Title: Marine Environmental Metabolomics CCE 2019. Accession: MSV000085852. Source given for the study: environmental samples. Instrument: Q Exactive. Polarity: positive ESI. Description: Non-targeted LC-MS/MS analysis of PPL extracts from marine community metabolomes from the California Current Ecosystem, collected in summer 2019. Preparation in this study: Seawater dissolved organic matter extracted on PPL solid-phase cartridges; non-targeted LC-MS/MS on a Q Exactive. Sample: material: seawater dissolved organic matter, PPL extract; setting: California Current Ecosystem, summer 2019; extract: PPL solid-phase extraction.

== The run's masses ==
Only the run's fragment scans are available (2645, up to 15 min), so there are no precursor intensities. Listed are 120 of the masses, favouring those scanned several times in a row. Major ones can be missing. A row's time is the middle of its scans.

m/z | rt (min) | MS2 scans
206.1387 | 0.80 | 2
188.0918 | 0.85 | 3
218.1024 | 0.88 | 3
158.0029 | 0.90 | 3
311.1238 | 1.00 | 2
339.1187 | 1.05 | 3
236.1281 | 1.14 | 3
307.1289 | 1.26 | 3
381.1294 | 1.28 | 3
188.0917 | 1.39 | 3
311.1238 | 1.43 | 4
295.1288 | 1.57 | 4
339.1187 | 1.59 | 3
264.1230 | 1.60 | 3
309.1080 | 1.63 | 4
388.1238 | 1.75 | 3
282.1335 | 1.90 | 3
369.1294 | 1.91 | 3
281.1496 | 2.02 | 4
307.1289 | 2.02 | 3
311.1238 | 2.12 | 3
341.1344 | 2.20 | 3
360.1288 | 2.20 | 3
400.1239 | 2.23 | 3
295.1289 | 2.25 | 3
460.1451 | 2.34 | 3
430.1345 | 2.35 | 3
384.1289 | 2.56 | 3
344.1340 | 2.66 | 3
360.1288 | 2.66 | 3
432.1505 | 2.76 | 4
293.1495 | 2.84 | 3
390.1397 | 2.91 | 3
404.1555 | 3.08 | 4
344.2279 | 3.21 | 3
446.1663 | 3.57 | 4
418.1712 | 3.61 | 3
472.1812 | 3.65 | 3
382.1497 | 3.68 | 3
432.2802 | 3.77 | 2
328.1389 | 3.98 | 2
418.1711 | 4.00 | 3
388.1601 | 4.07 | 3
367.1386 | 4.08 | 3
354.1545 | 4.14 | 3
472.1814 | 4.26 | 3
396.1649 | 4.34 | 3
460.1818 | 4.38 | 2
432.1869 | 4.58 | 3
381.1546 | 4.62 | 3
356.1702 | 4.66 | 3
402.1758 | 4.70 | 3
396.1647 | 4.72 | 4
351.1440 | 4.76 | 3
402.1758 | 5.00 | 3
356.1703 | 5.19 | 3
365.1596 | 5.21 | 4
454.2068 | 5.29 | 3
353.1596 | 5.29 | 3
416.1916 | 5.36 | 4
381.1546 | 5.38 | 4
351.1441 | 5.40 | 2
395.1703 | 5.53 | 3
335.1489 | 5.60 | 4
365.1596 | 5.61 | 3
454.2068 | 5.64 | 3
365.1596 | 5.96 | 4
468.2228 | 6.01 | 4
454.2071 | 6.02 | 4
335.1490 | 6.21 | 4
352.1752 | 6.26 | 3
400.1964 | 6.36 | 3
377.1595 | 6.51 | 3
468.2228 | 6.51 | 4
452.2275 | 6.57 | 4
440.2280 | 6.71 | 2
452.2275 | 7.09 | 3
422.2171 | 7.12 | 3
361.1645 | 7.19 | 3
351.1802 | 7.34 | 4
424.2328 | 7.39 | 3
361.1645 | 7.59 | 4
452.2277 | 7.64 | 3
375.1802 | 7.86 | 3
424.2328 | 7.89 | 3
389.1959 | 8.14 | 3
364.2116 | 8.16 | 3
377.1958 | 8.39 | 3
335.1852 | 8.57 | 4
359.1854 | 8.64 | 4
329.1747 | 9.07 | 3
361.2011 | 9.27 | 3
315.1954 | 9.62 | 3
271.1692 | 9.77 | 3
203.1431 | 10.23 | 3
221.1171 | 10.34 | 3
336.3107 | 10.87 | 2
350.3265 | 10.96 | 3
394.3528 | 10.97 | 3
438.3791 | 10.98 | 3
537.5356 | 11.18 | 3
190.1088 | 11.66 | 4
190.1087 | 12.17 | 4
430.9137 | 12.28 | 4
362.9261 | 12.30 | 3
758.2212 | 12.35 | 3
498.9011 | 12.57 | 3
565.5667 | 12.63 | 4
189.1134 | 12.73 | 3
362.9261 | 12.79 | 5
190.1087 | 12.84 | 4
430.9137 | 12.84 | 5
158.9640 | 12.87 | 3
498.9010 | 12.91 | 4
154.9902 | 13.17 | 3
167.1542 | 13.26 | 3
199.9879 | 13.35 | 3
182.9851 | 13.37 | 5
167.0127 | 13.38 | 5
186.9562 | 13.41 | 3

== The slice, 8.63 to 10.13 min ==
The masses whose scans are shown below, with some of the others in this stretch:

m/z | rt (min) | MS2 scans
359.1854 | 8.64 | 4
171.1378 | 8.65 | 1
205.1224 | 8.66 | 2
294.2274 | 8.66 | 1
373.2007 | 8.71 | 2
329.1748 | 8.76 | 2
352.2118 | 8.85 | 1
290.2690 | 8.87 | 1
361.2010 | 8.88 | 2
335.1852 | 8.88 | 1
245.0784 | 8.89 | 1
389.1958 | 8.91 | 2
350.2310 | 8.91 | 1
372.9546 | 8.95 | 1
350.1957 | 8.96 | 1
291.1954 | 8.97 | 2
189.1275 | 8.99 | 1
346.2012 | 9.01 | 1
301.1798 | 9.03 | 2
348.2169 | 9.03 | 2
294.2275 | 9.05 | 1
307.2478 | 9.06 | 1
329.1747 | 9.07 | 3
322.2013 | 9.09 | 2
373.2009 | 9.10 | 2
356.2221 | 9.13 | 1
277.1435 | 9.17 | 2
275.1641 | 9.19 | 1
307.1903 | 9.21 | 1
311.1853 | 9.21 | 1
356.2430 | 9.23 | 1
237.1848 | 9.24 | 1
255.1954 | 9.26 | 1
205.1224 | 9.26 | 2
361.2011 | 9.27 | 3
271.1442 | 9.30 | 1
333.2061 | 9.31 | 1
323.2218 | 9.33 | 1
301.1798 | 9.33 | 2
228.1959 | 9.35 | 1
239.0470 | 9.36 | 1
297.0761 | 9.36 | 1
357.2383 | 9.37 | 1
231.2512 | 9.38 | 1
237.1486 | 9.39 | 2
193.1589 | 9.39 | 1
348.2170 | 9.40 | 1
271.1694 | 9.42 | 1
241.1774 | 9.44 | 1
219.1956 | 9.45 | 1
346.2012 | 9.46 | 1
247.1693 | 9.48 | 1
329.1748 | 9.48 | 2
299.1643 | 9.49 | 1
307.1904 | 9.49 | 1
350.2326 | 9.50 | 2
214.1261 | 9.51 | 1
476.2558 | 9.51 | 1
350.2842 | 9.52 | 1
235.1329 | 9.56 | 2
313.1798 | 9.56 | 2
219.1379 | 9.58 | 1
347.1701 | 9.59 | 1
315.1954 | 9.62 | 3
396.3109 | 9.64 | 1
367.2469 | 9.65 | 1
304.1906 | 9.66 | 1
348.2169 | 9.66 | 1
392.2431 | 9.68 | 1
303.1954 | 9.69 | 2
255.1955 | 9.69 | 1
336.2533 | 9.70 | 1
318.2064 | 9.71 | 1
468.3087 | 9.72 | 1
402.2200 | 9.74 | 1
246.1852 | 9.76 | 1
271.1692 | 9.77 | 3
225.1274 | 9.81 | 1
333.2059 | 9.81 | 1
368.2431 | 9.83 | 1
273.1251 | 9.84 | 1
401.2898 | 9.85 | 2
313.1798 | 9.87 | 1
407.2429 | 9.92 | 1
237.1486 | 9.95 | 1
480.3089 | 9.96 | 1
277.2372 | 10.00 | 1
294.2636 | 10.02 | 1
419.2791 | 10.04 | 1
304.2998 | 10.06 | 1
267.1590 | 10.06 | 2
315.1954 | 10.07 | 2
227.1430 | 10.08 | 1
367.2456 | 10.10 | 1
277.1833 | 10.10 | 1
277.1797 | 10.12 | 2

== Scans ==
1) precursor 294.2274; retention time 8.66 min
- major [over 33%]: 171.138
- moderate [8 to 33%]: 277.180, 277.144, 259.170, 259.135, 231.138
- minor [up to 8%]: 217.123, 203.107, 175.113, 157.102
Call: Ion formula C14H32NO5+; adduct and structure open. Another ion of the same compound would help confirm this. Much of the strong signal is not assigned to this ion.

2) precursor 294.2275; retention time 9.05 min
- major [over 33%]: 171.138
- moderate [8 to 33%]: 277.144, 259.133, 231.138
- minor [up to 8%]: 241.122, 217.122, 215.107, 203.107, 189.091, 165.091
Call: Ion formula C14H32NO5+; adduct and structure open. Much of the strong signal is not assigned to this ion.

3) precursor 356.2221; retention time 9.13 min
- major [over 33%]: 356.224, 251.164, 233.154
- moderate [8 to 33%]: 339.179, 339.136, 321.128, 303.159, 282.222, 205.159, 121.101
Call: Ion formula probably C22H30NO3+. Confidence 0.81.
Peak formulas, by exact mass:
121.101 C9H13+
205.159 C14H21O+
233.154 C15H21O2+
251.164 C15H23O3+
282.222 C20H28N+ loss of C2H2O3
356.224 precursor

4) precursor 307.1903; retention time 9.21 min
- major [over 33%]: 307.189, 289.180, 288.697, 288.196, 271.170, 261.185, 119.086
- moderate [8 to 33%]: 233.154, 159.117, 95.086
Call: Losses from the precursor: H2O to 289.180, 2 H2O to 271.170, CH2O2 to 261.185. By mass alone: 159.117 C12H15+, 119.086 C9H11+, 95.086 C7H11+.

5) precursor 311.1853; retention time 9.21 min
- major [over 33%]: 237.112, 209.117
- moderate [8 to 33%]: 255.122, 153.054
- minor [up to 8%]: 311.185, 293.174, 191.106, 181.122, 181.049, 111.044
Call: Ion formula probably C17H27O5+. Confidence 0.83.
Peak formulas, by exact mass:
111.044 C6H7O2+
153.054 C8H9O3+
181.049 C9H9O4+
191.106 C12H15O2+
209.117 C12H17O3+
311.185 precursor

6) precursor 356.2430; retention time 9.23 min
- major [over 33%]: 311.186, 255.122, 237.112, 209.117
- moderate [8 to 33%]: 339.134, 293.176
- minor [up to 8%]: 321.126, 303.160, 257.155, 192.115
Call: Ion formula probably C19H34NO5+. This scan alone may not settle the call. Confidence 0.74.
Peak formulas, by exact mass:
209.117 C12H17O3+
257.155 C17H21O2+
293.176 C17H25O4+
311.186 C17H27O5+ loss of C2H7N

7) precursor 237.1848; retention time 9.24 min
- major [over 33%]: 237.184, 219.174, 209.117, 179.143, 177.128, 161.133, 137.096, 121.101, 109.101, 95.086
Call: Losses from the precursor: H2O to 219.174. By mass alone: 161.133 C12H17+, 137.096 C9H13O+, 121.101 C9H13+, 109.101 C8H13+, 95.086 C7H11+.

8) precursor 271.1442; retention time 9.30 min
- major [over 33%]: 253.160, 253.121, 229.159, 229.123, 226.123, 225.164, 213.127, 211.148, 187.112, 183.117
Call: Ion formula probably C16H19N2O2+. The call may need more than this one scan. Confidence 0.67.
Peak formulas, by exact mass:
183.117 C14H15+ loss of C2H4N2O2
187.112 C13H15O+ loss of C3H4N2O
213.127 C15H17O+ loss of CH2N2O
226.123 C15H16NO+ loss of CH3NO
229.123 C15H17O2+ loss of CH2N2

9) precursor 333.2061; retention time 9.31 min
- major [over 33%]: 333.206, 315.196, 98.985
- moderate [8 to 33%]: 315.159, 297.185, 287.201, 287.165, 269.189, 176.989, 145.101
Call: Ion formula C20H29O4+; adduct and structure open. Confidence 1.00.
Peak formulas, by exact mass:
287.165 C18H23O3+ loss of C2H6O
287.201 C19H27O2+ loss of CH2O2
297.185 C20H25O2+ loss of 2 H2O
315.196 C20H27O3+ loss of H2O
333.206 precursor

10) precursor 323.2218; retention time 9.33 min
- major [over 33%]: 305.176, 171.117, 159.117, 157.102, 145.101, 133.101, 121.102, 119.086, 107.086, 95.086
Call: Ion C19H31O4+, likely [M+H]+ of C19H30O4; structure open. Confidence 0.84.
Peak formulas, by exact mass:
95.086 C7H11+
107.086 C8H11+
119.086 C9H11+
121.102 C9H13+
159.117 C12H15+
171.117 C13H15+

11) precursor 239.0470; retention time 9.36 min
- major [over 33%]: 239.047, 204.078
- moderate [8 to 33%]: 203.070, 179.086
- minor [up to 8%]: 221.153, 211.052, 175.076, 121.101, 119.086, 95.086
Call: Ion formula probably C12H12ClO3+. Confidence 0.67.
Peak formulas, by exact mass:
119.086 C9H11+
175.076 C11H11O2+ loss of CHClO
203.070 C12H11O3+ loss of HCl
204.078 C12H12O3+•
211.052 C11H12ClO2+ loss of CO
239.047 precursor

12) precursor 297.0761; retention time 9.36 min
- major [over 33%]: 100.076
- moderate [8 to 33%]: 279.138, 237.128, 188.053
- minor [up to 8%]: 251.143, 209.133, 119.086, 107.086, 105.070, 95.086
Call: By mass alone: 100.076 C5H10NO+, 95.086 C7H11+.

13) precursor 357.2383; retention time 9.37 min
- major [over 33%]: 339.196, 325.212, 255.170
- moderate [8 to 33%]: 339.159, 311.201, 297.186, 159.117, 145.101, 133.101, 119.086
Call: Losses from the precursor: CH4O to 325.212. By mass alone: 159.117 C12H15+, 119.086 C9H11+.

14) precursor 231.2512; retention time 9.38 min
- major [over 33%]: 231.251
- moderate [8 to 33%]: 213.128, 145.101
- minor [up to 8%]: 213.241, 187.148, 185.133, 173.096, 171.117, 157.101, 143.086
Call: Losses from the precursor: H2O to 213.241.

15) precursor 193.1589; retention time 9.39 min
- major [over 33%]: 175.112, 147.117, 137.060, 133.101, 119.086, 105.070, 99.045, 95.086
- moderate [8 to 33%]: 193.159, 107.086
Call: Ion formula C13H21O+; adduct and structure open. May be an in-source fragment. Confidence 1.00.
Peak formulas, by exact mass:
95.086 C7H11+ loss of C6H10O
105.070 C8H9+ loss of C5H12O
107.086 C8H11+ loss of C5H10O
119.086 C9H11+ loss of C4H10O
147.117 C11H15+ loss of C2H6O
193.159 precursor

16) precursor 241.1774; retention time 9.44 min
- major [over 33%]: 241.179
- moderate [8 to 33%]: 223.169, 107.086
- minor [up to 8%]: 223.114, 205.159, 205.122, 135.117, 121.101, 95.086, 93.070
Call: Ion formula C12H26NaO3+; adduct and structure open. Another ion of the same compound would help confirm this.

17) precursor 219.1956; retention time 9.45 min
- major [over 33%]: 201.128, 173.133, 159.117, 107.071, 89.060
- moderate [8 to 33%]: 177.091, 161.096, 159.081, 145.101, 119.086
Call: Ion C12H27O3+, likely [M+H]+ of C12H26O3; structure open.

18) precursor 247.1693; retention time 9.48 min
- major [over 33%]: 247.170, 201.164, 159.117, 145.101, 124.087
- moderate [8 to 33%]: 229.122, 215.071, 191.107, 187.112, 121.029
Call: Ion formula C16H23O2+; adduct and structure open. Confidence 1.00.
Peak formulas, by exact mass:
121.029 C7H5O2+
159.117 C12H15+ loss of C4H8O2
187.112 C13H15O+ loss of C3H8O
191.107 C12H15O2+ loss of C4H8
201.164 C15H21+ loss of CH2O2
247.170 precursor

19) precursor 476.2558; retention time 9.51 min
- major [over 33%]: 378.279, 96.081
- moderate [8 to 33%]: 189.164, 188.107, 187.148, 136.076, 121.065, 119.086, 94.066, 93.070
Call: Losses from the precursor: H3PO4 to 378.279. By mass alone: 136.076 C8H10NO+, 121.065 C8H9O+, 119.086 C9H11+, 96.081 C6H10N+, 94.066 C6H8N+, 93.070 C7H9+. Candidate ion formulas, none certain: C26H39NO5P+ 0.33.

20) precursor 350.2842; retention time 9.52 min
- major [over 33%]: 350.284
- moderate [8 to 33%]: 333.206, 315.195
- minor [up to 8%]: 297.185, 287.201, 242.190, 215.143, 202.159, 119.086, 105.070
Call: By mass alone: 119.086 C9H11+, 105.070 C8H9+.

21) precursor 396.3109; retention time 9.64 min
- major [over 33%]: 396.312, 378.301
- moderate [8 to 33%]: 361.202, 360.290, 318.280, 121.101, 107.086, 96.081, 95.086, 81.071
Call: Ion formula C23H42NO4+; adduct and structure open. Confidence 1.00.
Peak formulas, by exact mass:
81.071 C6H9+
95.086 C7H11+
96.081 C6H10N+
107.086 C8H11+
121.101 C9H13+
318.280 C21H36NO+ loss of C2H6O3
360.290 C23H38NO2+ loss of 2 H2O
378.301 C23H40NO3+ loss of H2O
396.312 precursor

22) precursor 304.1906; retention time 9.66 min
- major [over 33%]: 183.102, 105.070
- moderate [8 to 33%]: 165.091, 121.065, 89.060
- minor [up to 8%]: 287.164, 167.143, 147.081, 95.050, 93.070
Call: Ion formula C18H26NO3+; adduct and structure open. Confidence 1.00. Likely class: Benzene and substituted derivatives.
Peak formulas, by exact mass:
95.050 C6H7O+
105.070 C8H9+
121.065 C8H9O+
147.081 C10H11O+
165.091 C10H13O2+
183.102 C10H15O3+

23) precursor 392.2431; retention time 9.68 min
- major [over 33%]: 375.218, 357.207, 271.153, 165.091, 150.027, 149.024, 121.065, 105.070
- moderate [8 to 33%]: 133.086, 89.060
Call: Ion C22H34NO5+, likely [M+NH4]+ of C22H30O5; structure open. Confidence 0.97.
Peak formulas, by exact mass:
105.070 C8H9+
121.065 C8H9O+
149.024 C8H5O3+
165.091 C10H13O2+
357.207 C22H29O4+ loss of H2O + NH3
375.218 C22H31O5+ loss of NH3

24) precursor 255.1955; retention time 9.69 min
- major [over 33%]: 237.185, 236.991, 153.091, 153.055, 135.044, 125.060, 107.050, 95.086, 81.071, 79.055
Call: Ion formula C15H27O3+; adduct and structure open. Confidence 0.97.
Peak formulas, by exact mass:
79.055 C6H7+
81.071 C6H9+
95.086 C7H11+
107.050 C7H7O+
125.060 C7H9O2+
153.091 C9H13O2+

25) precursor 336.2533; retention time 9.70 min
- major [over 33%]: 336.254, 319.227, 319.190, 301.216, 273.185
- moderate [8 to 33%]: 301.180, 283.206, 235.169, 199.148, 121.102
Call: Ion C20H34NO3+, likely [M+NH4]+ of C20H30O3; structure open. Confidence 0.98.
Peak formulas, by exact mass:
121.102 C9H13+
235.169 C15H23O2+
283.206 C20H27O+ loss of 2 H2O + NH3
301.216 C20H29O2+ loss of H2O + NH3
319.227 C20H31O3+ loss of NH3
336.254 precursor

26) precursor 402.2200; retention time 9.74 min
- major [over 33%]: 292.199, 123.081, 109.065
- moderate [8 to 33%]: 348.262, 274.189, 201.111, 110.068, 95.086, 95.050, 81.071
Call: Ion formula probably C20H33O8+. The selected precursor is its M+1 isotope peak. Confidence 0.57.

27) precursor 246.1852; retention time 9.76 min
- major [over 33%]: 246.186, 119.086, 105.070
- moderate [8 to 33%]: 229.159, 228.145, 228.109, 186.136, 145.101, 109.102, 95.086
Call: Ion formula C16H24NO+; adduct and structure open. Confidence 1.00.
Peak formulas, by exact mass:
95.086 C7H11+
105.070 C8H9+
109.102 C8H13+
119.086 C9H11+
229.159 C16H21O+ loss of NH3
246.186 precursor

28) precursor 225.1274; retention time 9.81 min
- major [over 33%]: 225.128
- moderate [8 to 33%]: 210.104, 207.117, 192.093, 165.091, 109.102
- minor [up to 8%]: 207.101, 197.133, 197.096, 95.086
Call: Ion formula C16H17O+; adduct and structure open. Confidence 0.98.
Peak formulas, by exact mass:
95.086 C7H11+
109.102 C8H13+
192.093 C15H12+•
197.096 C14H13O+ loss of C2H4
197.133 C15H17+ loss of CO
207.117 C16H15+ loss of H2O
210.104 C15H14O+•
225.128 precursor

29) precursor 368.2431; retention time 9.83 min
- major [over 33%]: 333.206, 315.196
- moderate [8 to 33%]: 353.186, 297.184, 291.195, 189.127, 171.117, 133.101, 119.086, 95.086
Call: Ion C20H34NO5+, likely [M+NH4]+ of C20H30O5; structure open. Confidence 0.96.
Peak formulas, by exact mass:
95.086 C7H11+
119.086 C9H11+
171.117 C13H15+
315.196 C20H27O3+ loss of 2 H2O + NH3
333.206 C20H29O4+ loss of H2O + NH3

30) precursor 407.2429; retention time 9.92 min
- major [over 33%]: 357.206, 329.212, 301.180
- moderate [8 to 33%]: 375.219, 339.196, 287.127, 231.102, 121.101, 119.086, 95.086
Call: Ion C23H35O6+, likely [M+H]+ of C23H34O6; structure open. Confidence 0.90.
Peak formulas, by exact mass:
95.086 C7H11+
119.086 C9H11+
121.101 C9H13+
231.102 C14H15O3+
301.180 C19H25O3+
329.212 C21H29O3+ loss of C2H6O3
339.196 C22H27O3+
357.206 C22H29O4+
375.219 C22H31O5+ loss of CH4O

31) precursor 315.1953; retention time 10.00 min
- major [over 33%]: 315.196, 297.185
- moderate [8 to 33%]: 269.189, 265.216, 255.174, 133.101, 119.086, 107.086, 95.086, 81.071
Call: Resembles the [M+H-2H2O]+ spectrum of 7-hydroxy-10-(hydroxymethyl)-4,8,11,15-tetramethylbicyclo[11.2.0]pentadeca-4,8,14-trien-6-one (CC1=CC(=O)C(O)C(C)=CC(CO)C(C)CC2C=C(C)C2CC1, m/z 283.2056); the precursor differs by +O2. (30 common, 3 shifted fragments) That gives C20H27O3+. The link is tentative.
Peak formulas, by exact mass:
81.071 C6H9+
95.086 C7H11+
107.086 C8H11+
119.086 C9H11+
297.185 C20H25O2+ loss of H2O
315.196 precursor

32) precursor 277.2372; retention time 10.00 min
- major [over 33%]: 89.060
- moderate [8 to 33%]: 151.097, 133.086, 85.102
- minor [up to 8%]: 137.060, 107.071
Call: Ion formula C15H33O4+; adduct and structure open. Confidence 1.00.
Peak formulas, by exact mass:
85.102 C6H13+
151.097 C6H15O4+

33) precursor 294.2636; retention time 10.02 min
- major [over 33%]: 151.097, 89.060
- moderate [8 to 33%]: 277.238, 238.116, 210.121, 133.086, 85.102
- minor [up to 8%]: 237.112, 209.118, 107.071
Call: [M+NH4]+ of C15H32O4; best candidate, uncertain: 2-[2-(2-nonoxyethoxy)ethoxy]ethanol, CCCCCCCCCOCCOCCOCCO. Confidence 0.57.
Peak formulas, by exact mass:
85.102 C6H13+
107.071 C4H11O3+
151.097 C6H15O4+
277.238 C15H33O4+ loss of NH3
Chance of each structure for C15H32O4 [M+NH4]+:
2-[2-(2-nonoxyethoxy)ethoxy]ethanol, CCCCCCCCCOCCOCCOCCO: 0.57
2-[2-[2-(7-methyloctoxy)ethoxy]ethoxy]ethanol, CC(C)CCCCCCOCCOCCOCCO: 0.03
other: 0.40

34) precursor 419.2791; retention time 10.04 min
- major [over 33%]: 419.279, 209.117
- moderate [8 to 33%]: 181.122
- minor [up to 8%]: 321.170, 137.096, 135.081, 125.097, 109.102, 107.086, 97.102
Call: Ion formula C25H39O5+; adduct and structure open. Confidence 1.00.
Peak formulas, by exact mass:
97.102 C7H13+
107.086 C8H11+
109.102 C8H13+
125.097 C8H13O+
135.081 C9H11O+
137.096 C9H13O+
181.122 C11H17O2+
209.117 C12H17O3+
321.170 C18H25O5+ loss of C7H14
419.279 precursor

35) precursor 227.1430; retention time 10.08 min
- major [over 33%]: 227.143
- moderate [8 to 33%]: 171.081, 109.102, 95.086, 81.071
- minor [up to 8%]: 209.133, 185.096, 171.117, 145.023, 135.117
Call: Ion formula C16H19O+; adduct and structure open. Confidence 1.00.
Peak formulas, by exact mass:
81.071 C6H9+
95.086 C7H11+
109.102 C8H13+
135.117 C10H15+ loss of C6H4O
171.081 C12H11O+ loss of C4H8
171.117 C13H15+ loss of C3H4O
185.096 C13H13O+ loss of C3H6
209.133 C16H17+ loss of H2O
227.143 precursor

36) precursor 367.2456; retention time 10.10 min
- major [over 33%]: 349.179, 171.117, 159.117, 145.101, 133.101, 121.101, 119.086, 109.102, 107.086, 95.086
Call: Ion formula C19H36NaO5+; adduct and structure open. Another ion of the same compound would help confirm this. Confidence 0.91.
Peak formulas, by exact mass:
95.086 C7H11+
107.086 C8H11+
109.102 C8H13+
119.086 C9H11+
121.101 C9H13+
159.117 C12H15+
171.117 C13H15+

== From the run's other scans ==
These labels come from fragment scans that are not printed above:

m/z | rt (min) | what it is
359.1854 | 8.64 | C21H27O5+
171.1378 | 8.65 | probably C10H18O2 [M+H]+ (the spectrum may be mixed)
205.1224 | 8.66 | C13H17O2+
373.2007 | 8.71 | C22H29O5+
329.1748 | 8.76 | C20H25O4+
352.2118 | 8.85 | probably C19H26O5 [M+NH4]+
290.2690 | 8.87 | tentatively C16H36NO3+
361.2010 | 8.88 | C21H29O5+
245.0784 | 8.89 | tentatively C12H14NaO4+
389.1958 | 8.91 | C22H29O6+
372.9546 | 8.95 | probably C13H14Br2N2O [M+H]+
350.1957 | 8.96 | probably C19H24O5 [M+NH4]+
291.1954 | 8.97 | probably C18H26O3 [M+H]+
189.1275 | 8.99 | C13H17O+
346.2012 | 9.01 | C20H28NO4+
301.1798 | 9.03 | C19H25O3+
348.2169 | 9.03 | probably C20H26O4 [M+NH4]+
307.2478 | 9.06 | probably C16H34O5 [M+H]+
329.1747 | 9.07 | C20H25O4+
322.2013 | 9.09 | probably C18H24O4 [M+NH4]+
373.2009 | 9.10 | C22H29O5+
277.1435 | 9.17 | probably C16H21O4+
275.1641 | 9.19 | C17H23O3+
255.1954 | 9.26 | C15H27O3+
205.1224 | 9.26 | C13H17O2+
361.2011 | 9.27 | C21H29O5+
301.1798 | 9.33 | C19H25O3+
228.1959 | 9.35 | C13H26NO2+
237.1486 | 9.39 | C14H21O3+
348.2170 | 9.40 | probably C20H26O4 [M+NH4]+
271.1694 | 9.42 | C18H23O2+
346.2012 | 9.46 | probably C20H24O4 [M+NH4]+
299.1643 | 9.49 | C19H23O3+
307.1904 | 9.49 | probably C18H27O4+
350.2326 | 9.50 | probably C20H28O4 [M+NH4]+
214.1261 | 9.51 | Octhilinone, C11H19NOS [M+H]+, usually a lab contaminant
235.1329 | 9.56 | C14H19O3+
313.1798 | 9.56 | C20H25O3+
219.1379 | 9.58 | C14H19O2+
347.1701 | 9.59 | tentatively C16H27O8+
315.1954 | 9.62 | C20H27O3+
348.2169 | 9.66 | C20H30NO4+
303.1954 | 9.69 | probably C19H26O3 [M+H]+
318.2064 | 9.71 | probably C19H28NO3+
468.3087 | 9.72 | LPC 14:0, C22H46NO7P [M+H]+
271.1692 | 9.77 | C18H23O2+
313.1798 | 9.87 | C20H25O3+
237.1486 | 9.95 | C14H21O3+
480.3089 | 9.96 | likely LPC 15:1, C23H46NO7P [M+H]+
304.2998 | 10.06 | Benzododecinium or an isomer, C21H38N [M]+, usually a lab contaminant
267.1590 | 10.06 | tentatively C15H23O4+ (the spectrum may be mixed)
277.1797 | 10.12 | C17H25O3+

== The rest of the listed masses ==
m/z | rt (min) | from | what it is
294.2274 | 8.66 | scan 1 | probably C14H32NO5+ (the spectrum may be mixed)
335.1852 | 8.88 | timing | probably [M+H]+ of the molecule that gives 352.2118 (C19H26O5)
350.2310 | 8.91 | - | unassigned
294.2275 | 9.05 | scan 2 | probably C14H32NO5+ (the spectrum may be mixed)
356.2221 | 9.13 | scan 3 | tentatively C22H30NO3+
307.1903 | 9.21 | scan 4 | unassigned
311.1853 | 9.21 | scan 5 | tentatively C17H27O5+
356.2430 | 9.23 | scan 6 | tentatively C19H34NO5+
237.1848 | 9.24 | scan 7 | unassigned
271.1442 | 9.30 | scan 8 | tentatively C16H19N2O2+
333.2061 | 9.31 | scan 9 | C20H29O4+
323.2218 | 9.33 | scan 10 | probably C19H30O4 [M+H]+
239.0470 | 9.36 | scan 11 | tentatively C12H12ClO3+
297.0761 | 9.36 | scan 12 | unassigned
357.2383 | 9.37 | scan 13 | unassigned
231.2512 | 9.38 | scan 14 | unassigned
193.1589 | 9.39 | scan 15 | C13H21O+
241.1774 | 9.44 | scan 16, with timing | probably [M+Na]+ of the molecule that gives 219.1956 (C12H26O3)
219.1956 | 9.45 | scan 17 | probably C12H26O3 [M+H]+
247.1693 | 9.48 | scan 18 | C16H23O2+
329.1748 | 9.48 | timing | probably [M+H]+ of the molecule that gives 346.2012 (C20H24O4)
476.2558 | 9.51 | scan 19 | unassigned
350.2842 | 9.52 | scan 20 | unassigned
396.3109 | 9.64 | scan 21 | C23H42NO4+
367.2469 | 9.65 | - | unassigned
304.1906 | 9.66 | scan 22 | C18H26NO3+
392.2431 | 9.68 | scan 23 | probably C22H30O5 [M+NH4]+
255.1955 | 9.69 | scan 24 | C15H27O3+
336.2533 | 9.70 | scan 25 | probably C20H30O3 [M+NH4]+
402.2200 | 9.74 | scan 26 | perhaps an isotope peak of C20H33O8+
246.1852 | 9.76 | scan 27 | C16H24NO+
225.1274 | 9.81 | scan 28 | C16H17O+
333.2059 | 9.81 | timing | probably [M+H-H2O]+ of the molecule that gives 368.2431 (C20H30O5)
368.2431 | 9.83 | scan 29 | probably C20H30O5 [M+NH4]+
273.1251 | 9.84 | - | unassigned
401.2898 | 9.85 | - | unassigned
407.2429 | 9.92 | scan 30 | probably C23H34O6 [M+H]+
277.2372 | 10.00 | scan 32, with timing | probably [M+H]+ of the molecule that gives 294.2636 (tentatively 2-[2-(2-nonoxyethoxy)ethoxy]ethanol), usually a lab contaminant
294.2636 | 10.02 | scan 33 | tentatively 2-[2-(2-nonoxyethoxy)ethoxy]ethanol, C15H32O4 [M+NH4]+, usually a lab contaminant
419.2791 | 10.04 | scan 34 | C25H39O5+
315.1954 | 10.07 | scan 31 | C20H27O3+
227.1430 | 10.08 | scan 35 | C16H19O+
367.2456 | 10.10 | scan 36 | probably C19H36NaO5+
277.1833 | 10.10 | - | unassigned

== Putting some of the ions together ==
- At 8.85 min, 2 masses probably come from one molecule, C19H26O5: 352.2118 [M+NH4]+ and 335.1852 [M+H]+.
- At 9.45 min, 2 masses probably come from one molecule, C12H26O3: 219.1956 [M+H]+ and 241.1774 [M+Na]+.
- At 9.46 min, 2 masses probably come from one molecule, C20H24O4: 346.2012 [M+NH4]+ and 329.1748 [M+H]+.
- At 9.83 min, 2 masses probably come from one molecule, C20H30O5: 368.2431 [M+NH4]+ and 333.2059 [M+H-H2O]+.
- At 10.02 min, 2 masses probably come from one molecule, tentatively 2-[2-(2-nonoxyethoxy)ethoxy]ethanol (C15H32O4), usually a lab contaminant: 294.2636 [M+NH4]+ and 277.2372 [M+H]+.